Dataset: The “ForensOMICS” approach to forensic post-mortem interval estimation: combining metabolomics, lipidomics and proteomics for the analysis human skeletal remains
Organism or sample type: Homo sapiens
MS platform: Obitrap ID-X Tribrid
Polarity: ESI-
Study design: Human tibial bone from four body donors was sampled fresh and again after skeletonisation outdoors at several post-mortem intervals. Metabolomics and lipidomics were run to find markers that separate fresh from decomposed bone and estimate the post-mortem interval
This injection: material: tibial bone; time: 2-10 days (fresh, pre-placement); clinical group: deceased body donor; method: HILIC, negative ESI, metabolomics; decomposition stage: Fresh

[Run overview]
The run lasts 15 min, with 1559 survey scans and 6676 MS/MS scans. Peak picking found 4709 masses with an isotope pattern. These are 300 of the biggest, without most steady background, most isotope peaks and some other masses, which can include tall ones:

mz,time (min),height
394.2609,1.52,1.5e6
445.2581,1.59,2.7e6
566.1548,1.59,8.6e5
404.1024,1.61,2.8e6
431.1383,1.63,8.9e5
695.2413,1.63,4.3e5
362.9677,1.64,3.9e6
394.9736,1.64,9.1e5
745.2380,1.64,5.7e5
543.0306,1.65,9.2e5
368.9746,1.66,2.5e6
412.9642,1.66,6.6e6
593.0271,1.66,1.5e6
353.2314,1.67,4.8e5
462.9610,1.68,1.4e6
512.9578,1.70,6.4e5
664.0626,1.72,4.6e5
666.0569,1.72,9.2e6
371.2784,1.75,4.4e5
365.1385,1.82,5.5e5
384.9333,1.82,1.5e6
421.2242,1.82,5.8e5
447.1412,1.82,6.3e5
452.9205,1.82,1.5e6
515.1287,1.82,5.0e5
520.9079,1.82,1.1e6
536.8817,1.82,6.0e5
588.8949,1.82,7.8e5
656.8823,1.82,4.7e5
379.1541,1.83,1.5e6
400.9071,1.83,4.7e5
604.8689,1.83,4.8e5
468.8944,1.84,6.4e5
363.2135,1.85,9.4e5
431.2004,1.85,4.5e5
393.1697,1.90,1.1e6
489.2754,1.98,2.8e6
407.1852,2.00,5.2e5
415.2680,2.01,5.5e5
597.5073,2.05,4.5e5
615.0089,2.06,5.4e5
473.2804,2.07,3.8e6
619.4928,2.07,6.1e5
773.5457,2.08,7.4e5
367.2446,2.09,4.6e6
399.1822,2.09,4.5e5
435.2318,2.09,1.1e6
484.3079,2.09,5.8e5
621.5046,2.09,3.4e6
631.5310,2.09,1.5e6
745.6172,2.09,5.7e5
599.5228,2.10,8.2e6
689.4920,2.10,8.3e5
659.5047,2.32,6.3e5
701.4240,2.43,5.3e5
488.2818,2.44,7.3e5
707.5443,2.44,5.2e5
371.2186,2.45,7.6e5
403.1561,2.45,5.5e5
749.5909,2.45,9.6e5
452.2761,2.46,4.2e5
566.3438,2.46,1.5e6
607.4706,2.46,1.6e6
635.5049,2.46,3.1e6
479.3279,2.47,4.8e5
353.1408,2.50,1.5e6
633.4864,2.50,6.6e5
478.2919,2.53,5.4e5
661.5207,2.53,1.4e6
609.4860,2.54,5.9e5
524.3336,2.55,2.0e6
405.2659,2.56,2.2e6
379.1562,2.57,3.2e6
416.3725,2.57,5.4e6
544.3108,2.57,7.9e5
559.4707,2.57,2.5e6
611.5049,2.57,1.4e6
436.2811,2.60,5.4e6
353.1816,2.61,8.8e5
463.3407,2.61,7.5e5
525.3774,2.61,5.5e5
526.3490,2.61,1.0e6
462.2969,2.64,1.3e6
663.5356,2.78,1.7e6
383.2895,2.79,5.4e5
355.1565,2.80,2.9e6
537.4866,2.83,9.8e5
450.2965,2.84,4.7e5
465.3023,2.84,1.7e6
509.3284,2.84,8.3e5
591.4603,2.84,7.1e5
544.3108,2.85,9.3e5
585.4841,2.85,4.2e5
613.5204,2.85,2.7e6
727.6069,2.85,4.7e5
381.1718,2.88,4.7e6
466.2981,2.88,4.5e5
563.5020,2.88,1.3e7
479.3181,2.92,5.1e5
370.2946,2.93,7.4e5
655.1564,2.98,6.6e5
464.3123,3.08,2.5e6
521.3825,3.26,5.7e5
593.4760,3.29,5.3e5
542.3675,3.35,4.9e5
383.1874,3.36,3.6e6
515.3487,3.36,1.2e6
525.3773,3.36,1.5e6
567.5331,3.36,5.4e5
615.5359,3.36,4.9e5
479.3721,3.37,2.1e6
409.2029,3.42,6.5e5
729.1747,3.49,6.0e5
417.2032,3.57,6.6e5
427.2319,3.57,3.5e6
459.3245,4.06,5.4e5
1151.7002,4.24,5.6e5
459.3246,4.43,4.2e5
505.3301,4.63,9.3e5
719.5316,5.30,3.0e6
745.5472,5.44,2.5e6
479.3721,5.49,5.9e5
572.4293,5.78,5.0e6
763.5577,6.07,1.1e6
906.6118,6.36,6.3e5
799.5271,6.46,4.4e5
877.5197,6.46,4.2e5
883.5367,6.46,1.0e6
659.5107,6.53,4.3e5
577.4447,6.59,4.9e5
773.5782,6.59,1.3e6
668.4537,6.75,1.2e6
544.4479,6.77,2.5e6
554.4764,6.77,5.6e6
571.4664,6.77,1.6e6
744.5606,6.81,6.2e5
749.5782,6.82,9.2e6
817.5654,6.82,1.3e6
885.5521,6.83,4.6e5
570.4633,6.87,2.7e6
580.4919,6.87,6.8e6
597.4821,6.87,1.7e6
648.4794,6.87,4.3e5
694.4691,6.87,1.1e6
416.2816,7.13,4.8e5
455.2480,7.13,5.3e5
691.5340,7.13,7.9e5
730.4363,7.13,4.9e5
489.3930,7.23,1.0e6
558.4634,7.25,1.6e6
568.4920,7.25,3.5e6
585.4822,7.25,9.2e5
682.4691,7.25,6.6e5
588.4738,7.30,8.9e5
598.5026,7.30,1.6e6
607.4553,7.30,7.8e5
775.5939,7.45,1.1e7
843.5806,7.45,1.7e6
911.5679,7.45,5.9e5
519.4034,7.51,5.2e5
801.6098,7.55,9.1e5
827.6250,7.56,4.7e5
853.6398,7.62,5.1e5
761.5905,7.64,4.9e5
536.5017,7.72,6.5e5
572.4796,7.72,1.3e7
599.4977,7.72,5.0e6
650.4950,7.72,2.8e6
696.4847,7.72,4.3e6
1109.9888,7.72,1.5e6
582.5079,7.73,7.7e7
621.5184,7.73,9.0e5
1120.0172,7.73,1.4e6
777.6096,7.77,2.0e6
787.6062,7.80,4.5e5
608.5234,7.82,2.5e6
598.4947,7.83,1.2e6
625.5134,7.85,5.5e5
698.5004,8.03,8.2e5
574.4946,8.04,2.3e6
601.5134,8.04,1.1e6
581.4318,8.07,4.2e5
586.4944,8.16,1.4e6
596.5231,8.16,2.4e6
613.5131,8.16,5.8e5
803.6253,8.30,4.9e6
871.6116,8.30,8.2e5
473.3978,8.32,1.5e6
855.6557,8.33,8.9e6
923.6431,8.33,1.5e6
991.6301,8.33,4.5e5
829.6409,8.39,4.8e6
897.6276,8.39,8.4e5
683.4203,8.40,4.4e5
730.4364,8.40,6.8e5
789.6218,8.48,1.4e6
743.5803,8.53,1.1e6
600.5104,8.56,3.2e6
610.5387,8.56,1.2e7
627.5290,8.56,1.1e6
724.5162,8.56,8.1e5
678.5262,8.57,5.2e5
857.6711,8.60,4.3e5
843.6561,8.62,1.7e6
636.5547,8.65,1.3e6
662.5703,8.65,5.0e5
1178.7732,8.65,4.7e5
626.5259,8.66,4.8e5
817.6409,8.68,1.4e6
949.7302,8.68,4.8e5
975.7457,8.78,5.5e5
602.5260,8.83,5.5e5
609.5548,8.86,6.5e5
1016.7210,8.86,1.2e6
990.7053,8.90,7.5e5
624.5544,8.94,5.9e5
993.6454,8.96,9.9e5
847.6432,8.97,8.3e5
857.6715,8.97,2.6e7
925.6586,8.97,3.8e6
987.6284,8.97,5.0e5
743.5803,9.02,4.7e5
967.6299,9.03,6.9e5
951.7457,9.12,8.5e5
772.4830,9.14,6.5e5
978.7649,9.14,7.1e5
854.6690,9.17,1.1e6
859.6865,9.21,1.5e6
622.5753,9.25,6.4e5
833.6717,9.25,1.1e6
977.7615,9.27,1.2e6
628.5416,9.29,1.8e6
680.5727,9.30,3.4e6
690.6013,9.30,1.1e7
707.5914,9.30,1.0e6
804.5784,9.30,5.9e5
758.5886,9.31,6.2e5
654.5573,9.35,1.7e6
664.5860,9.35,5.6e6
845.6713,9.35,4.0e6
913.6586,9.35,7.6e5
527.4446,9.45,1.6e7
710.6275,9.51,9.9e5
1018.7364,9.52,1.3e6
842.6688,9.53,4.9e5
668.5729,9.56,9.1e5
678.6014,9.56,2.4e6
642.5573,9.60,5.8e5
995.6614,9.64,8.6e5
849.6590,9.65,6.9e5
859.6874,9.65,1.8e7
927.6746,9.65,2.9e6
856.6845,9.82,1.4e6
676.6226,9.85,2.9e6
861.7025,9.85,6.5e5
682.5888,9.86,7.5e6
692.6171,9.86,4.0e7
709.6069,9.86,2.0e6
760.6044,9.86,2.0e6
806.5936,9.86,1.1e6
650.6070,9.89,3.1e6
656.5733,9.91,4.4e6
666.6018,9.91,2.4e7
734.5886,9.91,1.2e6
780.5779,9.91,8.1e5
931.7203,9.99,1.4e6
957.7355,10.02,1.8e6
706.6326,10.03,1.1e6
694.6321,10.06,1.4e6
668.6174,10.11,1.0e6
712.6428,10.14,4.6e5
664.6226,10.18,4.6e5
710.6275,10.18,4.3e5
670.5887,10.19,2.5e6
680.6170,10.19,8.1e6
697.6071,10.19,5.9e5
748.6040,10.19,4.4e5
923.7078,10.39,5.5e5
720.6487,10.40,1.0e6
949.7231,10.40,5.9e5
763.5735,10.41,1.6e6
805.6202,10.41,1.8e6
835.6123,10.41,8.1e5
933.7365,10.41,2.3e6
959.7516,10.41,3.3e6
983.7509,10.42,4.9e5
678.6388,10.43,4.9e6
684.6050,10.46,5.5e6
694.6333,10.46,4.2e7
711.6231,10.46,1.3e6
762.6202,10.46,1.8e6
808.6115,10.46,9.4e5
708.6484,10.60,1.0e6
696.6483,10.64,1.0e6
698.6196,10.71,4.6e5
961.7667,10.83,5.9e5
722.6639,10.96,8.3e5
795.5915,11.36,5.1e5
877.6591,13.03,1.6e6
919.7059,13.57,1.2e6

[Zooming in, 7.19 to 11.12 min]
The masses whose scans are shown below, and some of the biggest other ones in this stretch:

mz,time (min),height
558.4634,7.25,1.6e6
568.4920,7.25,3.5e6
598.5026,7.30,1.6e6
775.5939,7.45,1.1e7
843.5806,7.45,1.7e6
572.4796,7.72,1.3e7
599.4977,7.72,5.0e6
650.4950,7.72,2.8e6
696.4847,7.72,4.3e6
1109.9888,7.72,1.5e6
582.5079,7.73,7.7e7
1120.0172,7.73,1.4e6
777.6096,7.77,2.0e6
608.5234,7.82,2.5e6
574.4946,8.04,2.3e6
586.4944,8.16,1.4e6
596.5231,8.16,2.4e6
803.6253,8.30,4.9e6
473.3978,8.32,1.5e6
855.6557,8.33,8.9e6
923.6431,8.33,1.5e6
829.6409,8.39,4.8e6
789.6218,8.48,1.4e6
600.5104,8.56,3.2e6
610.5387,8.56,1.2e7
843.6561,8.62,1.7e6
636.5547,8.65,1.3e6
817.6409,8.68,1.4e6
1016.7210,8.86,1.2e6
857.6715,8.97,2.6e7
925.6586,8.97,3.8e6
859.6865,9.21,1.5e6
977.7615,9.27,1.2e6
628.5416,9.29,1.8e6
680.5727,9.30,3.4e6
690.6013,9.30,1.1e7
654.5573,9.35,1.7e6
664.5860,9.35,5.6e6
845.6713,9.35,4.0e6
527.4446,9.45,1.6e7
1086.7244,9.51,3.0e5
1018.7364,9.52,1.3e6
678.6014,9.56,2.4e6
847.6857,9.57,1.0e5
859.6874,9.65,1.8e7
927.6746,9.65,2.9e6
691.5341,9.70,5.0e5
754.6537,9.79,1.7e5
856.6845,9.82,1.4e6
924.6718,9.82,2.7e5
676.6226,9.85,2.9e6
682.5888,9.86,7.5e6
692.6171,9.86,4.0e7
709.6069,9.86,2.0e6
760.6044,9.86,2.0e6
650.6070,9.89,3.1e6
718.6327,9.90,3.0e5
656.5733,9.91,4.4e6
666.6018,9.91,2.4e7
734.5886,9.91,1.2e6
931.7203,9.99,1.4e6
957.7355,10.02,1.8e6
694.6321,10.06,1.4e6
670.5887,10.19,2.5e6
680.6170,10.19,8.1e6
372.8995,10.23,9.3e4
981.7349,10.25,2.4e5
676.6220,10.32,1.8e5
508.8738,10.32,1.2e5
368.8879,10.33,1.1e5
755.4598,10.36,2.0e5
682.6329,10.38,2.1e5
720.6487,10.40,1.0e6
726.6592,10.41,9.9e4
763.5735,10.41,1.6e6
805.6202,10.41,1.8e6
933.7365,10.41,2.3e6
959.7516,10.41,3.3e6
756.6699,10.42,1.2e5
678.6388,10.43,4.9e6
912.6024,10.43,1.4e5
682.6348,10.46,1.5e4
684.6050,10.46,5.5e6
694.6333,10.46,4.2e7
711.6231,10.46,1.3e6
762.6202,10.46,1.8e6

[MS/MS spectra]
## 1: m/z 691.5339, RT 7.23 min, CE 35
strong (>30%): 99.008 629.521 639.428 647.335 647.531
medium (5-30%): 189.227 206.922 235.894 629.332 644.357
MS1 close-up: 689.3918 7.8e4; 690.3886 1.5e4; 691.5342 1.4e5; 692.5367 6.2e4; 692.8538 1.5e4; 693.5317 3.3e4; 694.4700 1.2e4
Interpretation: Reads as inorganic or metal-containing ion. (p = 0.80)

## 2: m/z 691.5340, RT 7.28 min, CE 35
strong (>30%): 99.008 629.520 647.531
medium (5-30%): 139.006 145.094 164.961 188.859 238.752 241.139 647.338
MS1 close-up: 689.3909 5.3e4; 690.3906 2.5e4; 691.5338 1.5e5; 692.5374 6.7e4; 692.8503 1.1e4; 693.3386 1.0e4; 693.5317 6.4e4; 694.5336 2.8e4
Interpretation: Reads as inorganic or metal-containing ion. (p = 0.80)

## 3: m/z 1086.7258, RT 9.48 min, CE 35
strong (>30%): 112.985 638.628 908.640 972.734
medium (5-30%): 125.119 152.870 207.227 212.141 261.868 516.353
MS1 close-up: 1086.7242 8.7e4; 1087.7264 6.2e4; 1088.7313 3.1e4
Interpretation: Ion formula C56H105NNaO17-; adduct and structure open. Another ion of the same compound would help confirm this. (p = 0.95).
Annotated peaks: 908.640 C49H91NNaO12-; 638.628 C44H80NO-; 212.141 C13H19NNa-; 112.985 C2H2NaO4-

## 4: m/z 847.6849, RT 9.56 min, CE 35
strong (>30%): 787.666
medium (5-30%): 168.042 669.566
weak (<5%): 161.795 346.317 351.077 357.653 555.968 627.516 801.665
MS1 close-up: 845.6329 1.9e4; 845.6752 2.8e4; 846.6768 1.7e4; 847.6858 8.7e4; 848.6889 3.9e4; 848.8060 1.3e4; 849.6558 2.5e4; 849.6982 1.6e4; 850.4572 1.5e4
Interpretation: Level 3: SM 41:0;O2 | C46H95N2O6P | [M+HCOO]-. Only the total of carbons and double bonds is known.
Annotated peaks: 787.666 C45H92N2O6P-; 168.042 C4H11NO4P-

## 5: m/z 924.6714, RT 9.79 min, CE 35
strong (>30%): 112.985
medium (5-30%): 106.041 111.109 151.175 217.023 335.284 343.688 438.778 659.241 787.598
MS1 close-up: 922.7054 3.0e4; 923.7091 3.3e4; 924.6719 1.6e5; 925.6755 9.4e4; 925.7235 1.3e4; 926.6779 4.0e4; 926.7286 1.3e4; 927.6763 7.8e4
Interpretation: Ion formula C50H95NNaO12-; adduct and structure open. Another ion of the same compound would help confirm this. (p = 0.98).
Annotated peaks: 112.985 C2H2NaO4-

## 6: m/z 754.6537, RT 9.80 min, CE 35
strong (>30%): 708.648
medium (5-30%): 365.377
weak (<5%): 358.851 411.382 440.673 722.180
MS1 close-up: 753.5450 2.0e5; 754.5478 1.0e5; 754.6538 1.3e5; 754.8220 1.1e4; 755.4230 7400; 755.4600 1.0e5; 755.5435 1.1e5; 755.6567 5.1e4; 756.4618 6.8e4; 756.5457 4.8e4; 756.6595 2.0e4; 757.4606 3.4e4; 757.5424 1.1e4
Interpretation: Ion formula C45H88NO7-; adduct and structure open. (p = 1.00). Likely class: Sphingolipids.
Annotated peaks: 708.648 C44H86NO5-; 411.382 C26H51O3-; 365.377 C25H49O-

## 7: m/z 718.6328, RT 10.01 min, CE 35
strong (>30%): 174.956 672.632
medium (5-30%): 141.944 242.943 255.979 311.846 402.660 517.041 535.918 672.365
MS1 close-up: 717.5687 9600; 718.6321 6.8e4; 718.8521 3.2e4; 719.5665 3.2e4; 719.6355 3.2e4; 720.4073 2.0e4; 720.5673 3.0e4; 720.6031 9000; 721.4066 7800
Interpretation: Ion formula probably C45H84NO5-. Another ion of the same compound would help confirm this. Much of the strong signal is not assigned to this ion.

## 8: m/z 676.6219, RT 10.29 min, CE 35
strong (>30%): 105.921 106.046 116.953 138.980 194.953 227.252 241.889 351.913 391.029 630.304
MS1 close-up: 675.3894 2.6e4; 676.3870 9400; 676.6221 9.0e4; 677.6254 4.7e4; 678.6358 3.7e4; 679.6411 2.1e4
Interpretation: Ion formula probably C43H82NO4-. Another ion of the same compound would help confirm this. Much of the strong signal is not assigned to this ion.

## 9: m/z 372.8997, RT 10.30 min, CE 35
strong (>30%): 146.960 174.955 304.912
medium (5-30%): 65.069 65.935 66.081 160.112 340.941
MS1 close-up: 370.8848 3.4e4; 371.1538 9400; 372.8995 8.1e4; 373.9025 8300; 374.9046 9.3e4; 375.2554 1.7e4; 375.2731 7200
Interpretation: Reads as inorganic or metal-containing ion. (p = 0.80)

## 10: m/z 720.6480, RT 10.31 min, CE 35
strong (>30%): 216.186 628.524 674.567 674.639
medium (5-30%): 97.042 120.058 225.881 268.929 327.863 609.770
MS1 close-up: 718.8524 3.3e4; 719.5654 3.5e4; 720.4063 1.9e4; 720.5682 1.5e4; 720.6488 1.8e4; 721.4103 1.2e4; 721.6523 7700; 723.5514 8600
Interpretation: Ion formula probably C45H86NO5-. A better scan would help confirm this. Much of the strong signal is not assigned to this ion. The spectrum may be mixed.

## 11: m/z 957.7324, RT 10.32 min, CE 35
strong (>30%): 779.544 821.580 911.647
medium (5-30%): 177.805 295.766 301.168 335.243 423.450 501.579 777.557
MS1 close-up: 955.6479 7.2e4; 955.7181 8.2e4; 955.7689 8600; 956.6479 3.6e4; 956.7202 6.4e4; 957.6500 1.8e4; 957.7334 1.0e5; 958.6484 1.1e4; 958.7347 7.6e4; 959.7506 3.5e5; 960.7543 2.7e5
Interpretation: Ion formula probably C56H100F3O8-. Another ion of the same compound would help confirm this. Much of the strong signal is not assigned to this ion.

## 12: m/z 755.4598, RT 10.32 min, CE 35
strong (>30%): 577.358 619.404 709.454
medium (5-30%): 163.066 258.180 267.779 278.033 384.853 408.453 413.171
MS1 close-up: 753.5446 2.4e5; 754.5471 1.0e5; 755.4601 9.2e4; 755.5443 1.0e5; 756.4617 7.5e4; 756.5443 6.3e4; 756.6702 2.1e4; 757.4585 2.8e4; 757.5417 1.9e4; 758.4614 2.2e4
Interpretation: Losses from the precursor: CH2O2 to 709.454. Tentative formulas, best first: C46H63N2O7-, score 0.10. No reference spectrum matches. The spectrum may be mixed.

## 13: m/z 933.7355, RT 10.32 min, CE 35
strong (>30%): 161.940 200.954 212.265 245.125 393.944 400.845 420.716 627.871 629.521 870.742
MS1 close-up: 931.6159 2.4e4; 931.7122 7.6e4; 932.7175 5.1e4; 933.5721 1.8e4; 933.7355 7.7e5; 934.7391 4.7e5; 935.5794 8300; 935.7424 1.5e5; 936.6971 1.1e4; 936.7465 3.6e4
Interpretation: Ion formula probably C56H101O10-. A better scan would help confirm this. Much of the strong signal is not assigned to this ion.

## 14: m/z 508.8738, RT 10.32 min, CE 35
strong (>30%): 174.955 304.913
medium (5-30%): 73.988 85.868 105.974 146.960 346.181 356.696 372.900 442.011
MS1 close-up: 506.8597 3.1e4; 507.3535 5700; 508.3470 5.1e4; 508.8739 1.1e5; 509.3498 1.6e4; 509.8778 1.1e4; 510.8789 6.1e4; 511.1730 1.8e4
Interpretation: Reads as inorganic or metal-containing ion. (p = 0.80)

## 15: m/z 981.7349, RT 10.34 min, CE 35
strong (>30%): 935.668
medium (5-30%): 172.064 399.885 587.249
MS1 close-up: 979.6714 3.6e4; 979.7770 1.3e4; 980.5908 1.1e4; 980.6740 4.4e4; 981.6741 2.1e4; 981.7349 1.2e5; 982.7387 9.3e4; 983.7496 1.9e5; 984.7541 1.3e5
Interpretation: Ion formula probably C60H101O10-. Another ion of the same compound would help confirm this. Much of the strong signal is not assigned to this ion.

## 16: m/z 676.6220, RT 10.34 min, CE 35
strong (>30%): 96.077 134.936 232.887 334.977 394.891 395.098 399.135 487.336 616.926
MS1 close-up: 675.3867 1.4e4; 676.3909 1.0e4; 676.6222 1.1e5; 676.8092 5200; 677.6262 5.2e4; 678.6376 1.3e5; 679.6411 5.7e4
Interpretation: Ion formula probably C43H82NO4-. Another ion of the same compound would help confirm this. Much of the strong signal is not assigned to this ion.

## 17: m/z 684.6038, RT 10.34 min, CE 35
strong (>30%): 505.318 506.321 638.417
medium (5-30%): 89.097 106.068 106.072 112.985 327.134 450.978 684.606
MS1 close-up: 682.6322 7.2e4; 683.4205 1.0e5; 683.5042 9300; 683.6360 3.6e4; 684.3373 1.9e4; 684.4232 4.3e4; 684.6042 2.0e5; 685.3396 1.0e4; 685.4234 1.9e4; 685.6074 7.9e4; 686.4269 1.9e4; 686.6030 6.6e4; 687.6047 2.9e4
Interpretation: Ion formula C42H83ClNO3-; adduct and structure open. Another ion of the same compound would help confirm this. Much of the strong signal is not assigned to this ion.

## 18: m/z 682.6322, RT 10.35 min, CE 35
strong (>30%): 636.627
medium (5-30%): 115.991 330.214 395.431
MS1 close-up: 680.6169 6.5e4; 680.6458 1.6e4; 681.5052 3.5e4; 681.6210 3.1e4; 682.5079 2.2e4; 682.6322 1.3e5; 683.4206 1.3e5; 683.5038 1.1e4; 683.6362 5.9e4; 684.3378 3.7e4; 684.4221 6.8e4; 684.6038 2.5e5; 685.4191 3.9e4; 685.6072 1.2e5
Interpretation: Ion formula probably C42H84NO5-. (p = 0.90). Likely class: Sphingolipids.
Annotated peaks: 636.627 C41H82NO3-

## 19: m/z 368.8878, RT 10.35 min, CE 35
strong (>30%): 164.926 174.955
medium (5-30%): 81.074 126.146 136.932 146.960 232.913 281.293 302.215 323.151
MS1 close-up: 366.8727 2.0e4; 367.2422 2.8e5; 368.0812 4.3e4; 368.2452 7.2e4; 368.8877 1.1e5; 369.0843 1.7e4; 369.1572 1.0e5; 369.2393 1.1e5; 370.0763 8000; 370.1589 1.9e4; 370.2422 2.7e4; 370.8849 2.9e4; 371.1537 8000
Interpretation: Reads as inorganic or metal-containing ion. (p = 0.80) The spectrum may be mixed.

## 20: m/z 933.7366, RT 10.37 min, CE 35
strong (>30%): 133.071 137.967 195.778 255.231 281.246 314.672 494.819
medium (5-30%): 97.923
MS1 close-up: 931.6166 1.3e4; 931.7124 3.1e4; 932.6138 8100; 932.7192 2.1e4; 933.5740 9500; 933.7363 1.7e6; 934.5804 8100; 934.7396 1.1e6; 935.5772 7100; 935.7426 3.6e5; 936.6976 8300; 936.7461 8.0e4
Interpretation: Ion formula probably C56H101O10-. A better scan would help confirm this. Much of the strong signal is not assigned to this ion.

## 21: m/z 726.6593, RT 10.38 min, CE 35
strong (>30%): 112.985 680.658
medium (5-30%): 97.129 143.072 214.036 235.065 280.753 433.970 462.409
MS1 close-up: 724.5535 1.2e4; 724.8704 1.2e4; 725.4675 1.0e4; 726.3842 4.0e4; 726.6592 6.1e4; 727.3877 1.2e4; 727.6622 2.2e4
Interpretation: Probably Cer 43:0;O3, C43H87NO4, as [M+HCOO]-.

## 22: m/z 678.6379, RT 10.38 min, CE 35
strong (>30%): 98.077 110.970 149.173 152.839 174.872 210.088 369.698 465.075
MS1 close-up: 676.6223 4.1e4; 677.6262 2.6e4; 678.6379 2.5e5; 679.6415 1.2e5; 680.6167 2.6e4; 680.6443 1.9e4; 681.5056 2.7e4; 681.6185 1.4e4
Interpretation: Ion formula probably C43H84NO4-. A better scan would help confirm this. Much of the strong signal is not assigned to this ion.

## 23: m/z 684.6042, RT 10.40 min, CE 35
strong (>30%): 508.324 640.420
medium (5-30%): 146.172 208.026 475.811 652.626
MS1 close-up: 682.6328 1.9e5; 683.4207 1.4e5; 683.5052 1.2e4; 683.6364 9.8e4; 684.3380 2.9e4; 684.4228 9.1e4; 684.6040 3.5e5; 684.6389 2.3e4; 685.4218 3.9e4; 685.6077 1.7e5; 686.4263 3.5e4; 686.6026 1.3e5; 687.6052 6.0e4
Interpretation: Ion formula C42H83ClNO3-; adduct and structure open. Another ion of the same compound would help confirm this. Much of the strong signal is not assigned to this ion.

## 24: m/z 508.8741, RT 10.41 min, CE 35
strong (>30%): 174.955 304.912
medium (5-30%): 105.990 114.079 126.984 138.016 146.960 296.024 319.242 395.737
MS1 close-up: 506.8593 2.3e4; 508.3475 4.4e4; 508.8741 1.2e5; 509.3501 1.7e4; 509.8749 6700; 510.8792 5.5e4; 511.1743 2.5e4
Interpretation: Reads as inorganic or metal-containing ion. (p = 0.80)

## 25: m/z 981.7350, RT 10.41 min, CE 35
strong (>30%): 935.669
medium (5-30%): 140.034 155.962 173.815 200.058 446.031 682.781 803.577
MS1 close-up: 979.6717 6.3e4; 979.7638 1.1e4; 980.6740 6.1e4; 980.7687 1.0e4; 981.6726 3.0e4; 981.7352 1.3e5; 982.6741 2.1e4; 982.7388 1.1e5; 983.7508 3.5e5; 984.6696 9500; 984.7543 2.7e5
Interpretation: Ion formula probably C60H101O10-. Another ion of the same compound would help confirm this. Much of the strong signal is not assigned to this ion.

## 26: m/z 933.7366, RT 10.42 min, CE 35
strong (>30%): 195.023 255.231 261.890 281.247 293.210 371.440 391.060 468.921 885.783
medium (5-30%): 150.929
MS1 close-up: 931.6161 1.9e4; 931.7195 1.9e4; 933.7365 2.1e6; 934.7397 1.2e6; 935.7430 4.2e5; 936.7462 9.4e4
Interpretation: Ion formula probably C56H101O10-.
Annotated peaks: 293.210 C18H29O3-; 281.247 C18H33O2-; 255.231 C16H31O2-

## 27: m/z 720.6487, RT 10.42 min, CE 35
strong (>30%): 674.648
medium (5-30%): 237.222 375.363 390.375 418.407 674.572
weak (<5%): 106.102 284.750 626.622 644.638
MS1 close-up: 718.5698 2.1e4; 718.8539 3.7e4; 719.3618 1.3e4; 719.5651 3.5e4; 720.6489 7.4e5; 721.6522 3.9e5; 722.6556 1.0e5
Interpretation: Tentatively the lipid Cer 44:2;O2 (C44H85NO3, [M+HCOO]-). (p = 0.51).
Annotated peaks: 674.648 C44H84NO3-; 644.638 C43H82NO2-; 418.407 C28H52NO-; 390.375 C26H48NO-; 375.363 C26H47O-; 237.222 C16H29O-

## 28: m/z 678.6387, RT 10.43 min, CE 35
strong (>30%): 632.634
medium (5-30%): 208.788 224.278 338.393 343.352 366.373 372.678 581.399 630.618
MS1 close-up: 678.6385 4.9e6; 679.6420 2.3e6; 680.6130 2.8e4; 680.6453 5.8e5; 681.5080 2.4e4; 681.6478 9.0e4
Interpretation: Ion formula probably C43H84NO4-. (p = 0.87).
Annotated peaks: 632.634 C42H82NO2-; 630.618 C42H80NO2-; 366.373 C24H48NO-

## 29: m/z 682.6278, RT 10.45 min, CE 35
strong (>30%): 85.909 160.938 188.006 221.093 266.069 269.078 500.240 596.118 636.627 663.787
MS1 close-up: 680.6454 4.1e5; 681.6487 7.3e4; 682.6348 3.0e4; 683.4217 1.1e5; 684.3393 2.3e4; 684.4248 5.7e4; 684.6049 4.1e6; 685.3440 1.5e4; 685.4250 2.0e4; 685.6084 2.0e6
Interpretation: Ion formula probably C42H84NO5-. A better scan would help confirm this. Much of the strong signal is not assigned to this ion.

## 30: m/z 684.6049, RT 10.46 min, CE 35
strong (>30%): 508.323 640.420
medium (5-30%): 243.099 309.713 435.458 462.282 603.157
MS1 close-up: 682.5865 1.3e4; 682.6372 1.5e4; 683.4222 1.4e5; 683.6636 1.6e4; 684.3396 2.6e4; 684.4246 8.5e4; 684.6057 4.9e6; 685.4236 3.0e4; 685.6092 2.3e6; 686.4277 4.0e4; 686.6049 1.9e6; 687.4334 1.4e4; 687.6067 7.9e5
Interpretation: Ion formula C42H83ClNO3-; adduct and structure open. Another ion of the same compound would help confirm this. Much of the strong signal is not assigned to this ion.

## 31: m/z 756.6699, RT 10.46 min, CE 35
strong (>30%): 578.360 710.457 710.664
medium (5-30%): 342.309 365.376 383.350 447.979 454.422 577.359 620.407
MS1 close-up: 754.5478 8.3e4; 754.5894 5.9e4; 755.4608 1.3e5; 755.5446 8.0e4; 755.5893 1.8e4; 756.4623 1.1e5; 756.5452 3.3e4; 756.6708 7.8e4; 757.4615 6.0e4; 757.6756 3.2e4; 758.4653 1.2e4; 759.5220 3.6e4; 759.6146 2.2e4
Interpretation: Ion formula probably C45H90NO7-. A better scan would help confirm this. Much of the strong signal is not assigned to this ion. The spectrum may be mixed.

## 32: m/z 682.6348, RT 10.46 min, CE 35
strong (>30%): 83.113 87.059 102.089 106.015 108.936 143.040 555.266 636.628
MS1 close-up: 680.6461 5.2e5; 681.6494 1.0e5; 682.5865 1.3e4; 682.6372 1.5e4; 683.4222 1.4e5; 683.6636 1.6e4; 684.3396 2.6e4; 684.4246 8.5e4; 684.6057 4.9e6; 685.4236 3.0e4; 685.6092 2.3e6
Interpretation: Ion formula probably C42H84NO5-. Much of the strong signal is not assigned to this ion.

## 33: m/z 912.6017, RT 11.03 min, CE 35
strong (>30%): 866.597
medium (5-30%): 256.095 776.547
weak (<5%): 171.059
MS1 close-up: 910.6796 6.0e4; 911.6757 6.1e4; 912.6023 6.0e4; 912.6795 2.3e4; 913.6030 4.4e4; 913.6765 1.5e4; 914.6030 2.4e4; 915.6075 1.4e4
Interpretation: Ion formula probably C49H87NO12P-. Another ion of the same compound would help confirm this.

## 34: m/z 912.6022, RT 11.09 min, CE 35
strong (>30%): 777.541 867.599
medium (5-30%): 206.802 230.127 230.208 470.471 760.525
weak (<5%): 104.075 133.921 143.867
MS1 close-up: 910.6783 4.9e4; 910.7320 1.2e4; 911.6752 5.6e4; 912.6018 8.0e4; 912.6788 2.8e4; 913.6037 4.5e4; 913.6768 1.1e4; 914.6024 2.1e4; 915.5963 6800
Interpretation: Ion formula probably C49H87NO12P-. Another ion of the same compound would help confirm this. (p = 0.65).
Annotated peaks: 777.541 C45H78O8P-; 470.471 C33H60N-

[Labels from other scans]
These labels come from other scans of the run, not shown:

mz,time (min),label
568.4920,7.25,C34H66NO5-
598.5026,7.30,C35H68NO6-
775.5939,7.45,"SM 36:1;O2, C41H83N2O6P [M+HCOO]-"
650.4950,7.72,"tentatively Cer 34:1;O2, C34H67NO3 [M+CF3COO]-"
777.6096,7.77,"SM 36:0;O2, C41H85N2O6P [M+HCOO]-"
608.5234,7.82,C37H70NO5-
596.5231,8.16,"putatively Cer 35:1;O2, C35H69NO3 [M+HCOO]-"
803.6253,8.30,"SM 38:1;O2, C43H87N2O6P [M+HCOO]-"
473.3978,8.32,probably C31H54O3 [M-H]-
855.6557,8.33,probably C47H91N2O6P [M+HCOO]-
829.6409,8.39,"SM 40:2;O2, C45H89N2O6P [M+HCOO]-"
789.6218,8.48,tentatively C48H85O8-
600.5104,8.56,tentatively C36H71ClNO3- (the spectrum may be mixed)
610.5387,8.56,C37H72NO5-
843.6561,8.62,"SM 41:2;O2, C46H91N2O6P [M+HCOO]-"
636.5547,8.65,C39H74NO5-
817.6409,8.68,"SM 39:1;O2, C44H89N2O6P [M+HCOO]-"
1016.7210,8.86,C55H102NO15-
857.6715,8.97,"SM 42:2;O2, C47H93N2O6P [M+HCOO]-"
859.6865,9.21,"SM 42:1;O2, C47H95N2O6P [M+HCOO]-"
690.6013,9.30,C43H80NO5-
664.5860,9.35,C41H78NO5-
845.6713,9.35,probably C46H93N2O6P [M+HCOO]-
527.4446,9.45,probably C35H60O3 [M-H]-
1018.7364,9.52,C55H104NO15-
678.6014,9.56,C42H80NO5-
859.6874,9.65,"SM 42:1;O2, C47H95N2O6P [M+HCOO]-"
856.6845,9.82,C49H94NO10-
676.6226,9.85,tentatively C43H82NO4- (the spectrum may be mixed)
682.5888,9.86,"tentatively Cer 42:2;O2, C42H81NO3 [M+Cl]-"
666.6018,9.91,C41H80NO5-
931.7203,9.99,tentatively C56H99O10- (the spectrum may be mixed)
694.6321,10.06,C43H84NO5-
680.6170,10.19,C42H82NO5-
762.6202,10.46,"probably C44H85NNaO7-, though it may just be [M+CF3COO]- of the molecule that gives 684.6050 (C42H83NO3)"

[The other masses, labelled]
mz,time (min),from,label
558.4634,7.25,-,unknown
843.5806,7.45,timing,probably [M+HCOO+HCOONa]- of the molecule that gives 775.5939 (SM 36:1;O2)
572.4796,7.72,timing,probably [M+Cl]- of the molecule that gives 650.4950 (tentatively Cer 34:1;O2)
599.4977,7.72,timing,probably [M+NO3]- of the molecule that gives 650.4950 (tentatively Cer 34:1;O2)
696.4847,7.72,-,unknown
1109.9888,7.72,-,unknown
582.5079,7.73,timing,probably [M+HCOO]- of the molecule that gives 650.4950 (tentatively Cer 34:1;O2)
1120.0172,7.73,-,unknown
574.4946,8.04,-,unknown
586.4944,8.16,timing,probably [M+Cl]- of the molecule that gives 596.5231 (putatively Cer 35:1;O2)
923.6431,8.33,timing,probably [M+HCOO+HCOONa]- of the molecule that gives 855.6557 (C47H91N2O6P)
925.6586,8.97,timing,probably [M+HCOO+HCOONa]- of the molecule that gives 857.6715 (SM 42:2;O2)
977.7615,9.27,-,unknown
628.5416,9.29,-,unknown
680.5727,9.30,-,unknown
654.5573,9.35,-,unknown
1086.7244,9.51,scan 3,probably C56H105NNaO17-
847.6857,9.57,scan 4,"SM 41:0;O2, C46H95N2O6P [M+HCOO]-"
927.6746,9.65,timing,probably [M+HCOO+HCOONa]- of the molecule that gives 859.6874 (SM 42:1;O2)
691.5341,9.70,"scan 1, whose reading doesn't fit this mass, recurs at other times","unknown (perhaps background, or a peak's tail)"
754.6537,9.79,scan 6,C45H88NO7-
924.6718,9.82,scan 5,probably C50H95NNaO12-
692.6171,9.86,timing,probably [M+HCOO]- of the molecule that gives 682.5888 (tentatively Cer 42:2;O2)
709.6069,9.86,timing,probably [M+NO3]- of the molecule that gives 682.5888 (tentatively Cer 42:2;O2)
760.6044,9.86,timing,probably [M+CF3COO]- of the molecule that gives 682.5888 (tentatively Cer 42:2;O2)
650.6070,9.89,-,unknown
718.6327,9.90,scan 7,tentatively C45H84NO5- (the spectrum may be mixed)
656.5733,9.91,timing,probably [M+Cl]- of the molecule that gives 666.6018 (C40H79NO3)
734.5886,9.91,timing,probably [M+HCOO+HCOONa]- of the molecule that gives 666.6018 (C40H79NO3)
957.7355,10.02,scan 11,tentatively C56H100F3O8- (the spectrum may be mixed)
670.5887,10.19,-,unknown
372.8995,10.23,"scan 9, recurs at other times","probably an inorganic or metal-containing ion (perhaps background, or a peak's tail)"
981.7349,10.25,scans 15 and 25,tentatively C60H101O10- (the spectrum may be mixed)
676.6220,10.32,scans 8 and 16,tentatively C43H82NO4- (the spectrum may be mixed)
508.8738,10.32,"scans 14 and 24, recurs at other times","probably an inorganic or metal-containing ion (perhaps background, or a peak's tail)"
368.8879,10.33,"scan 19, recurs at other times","probably an inorganic or metal-containing ion (perhaps background, or a peak's tail)"
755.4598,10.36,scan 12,unknown
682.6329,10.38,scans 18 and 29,tentatively C42H84NO5-
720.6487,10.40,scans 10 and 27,"tentatively Cer 44:2;O2, C44H85NO3 [M+HCOO]-"
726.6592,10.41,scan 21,"likely Cer 43:0;O3, C43H87NO4 [M+HCOO]-"
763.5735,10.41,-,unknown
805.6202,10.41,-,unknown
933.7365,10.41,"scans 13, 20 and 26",tentatively C56H101O10- (the spectrum may be mixed)
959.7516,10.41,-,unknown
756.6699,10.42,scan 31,tentatively C45H90NO7- (the spectrum may be mixed)
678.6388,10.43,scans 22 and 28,tentatively C43H84NO4- (the spectrum may be mixed)
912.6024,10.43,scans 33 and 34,tentatively C49H87NO12P-
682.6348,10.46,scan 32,tentatively C42H84NO5- (the spectrum may be mixed)
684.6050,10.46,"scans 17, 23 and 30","probably C42H83ClNO3- (the spectrum may be mixed), which with 694.6333 and 711.6231 fits [M+Cl]- of C42H83NO3"
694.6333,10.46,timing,probably [M+HCOO]- of the molecule that gives 684.6050 (C42H83NO3)
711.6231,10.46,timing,probably [M+NO3]- of the molecule that gives 684.6050 (C42H83NO3)

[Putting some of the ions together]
- At 7.45 min, 2 masses probably come from one molecule, SM 36:1;O2 (C41H83N2O6P): 775.5939 [M+HCOO]- and 843.5806 [M+HCOO+HCOONa]-.
- At 7.72 min, 4 masses probably come from one molecule, tentatively Cer 34:1;O2 (C34H67NO3): 650.4950 [M+CF3COO]-, 582.5079 [M+HCOO]-, 572.4796 [M+Cl]- and 599.4977 [M+NO3]-.
- At 8.16 min, 2 masses probably come from one molecule, putatively Cer 35:1;O2 (C35H69NO3): 596.5231 [M+HCOO]- and 586.4944 [M+Cl]-.
- At 8.33 min, 2 masses probably come from one molecule, C47H91N2O6P: 855.6557 [M+HCOO]- and 923.6431 [M+HCOO+HCOONa]-.
- At 8.97 min, 2 masses probably come from one molecule, SM 42:2;O2 (C47H93N2O6P): 857.6715 [M+HCOO]- and 925.6586 [M+HCOO+HCOONa]-.
- At 9.65 min, 2 masses probably come from one molecule, SM 42:1;O2 (C47H95N2O6P): 859.6874 [M+HCOO]- and 927.6746 [M+HCOO+HCOONa]-.
- At 9.86 min, 4 masses probably come from one molecule, tentatively Cer 42:2;O2 (C42H81NO3): 682.5888 [M+Cl]-, 692.6171 [M+HCOO]-, 709.6069 [M+NO3]- and 760.6044 [M+CF3COO]-.
- At 9.91 min, 3 masses probably come from one molecule, C40H79NO3: 666.6018 [M+HCOO]-, 656.5733 [M+Cl]- and 734.5886 [M+HCOO+HCOONa]-.
- At 10.46 min, 3 masses probably come from one molecule, C42H83NO3: 684.6050 [M+Cl]-, 694.6333 [M+HCOO]- and 711.6231 [M+NO3]-.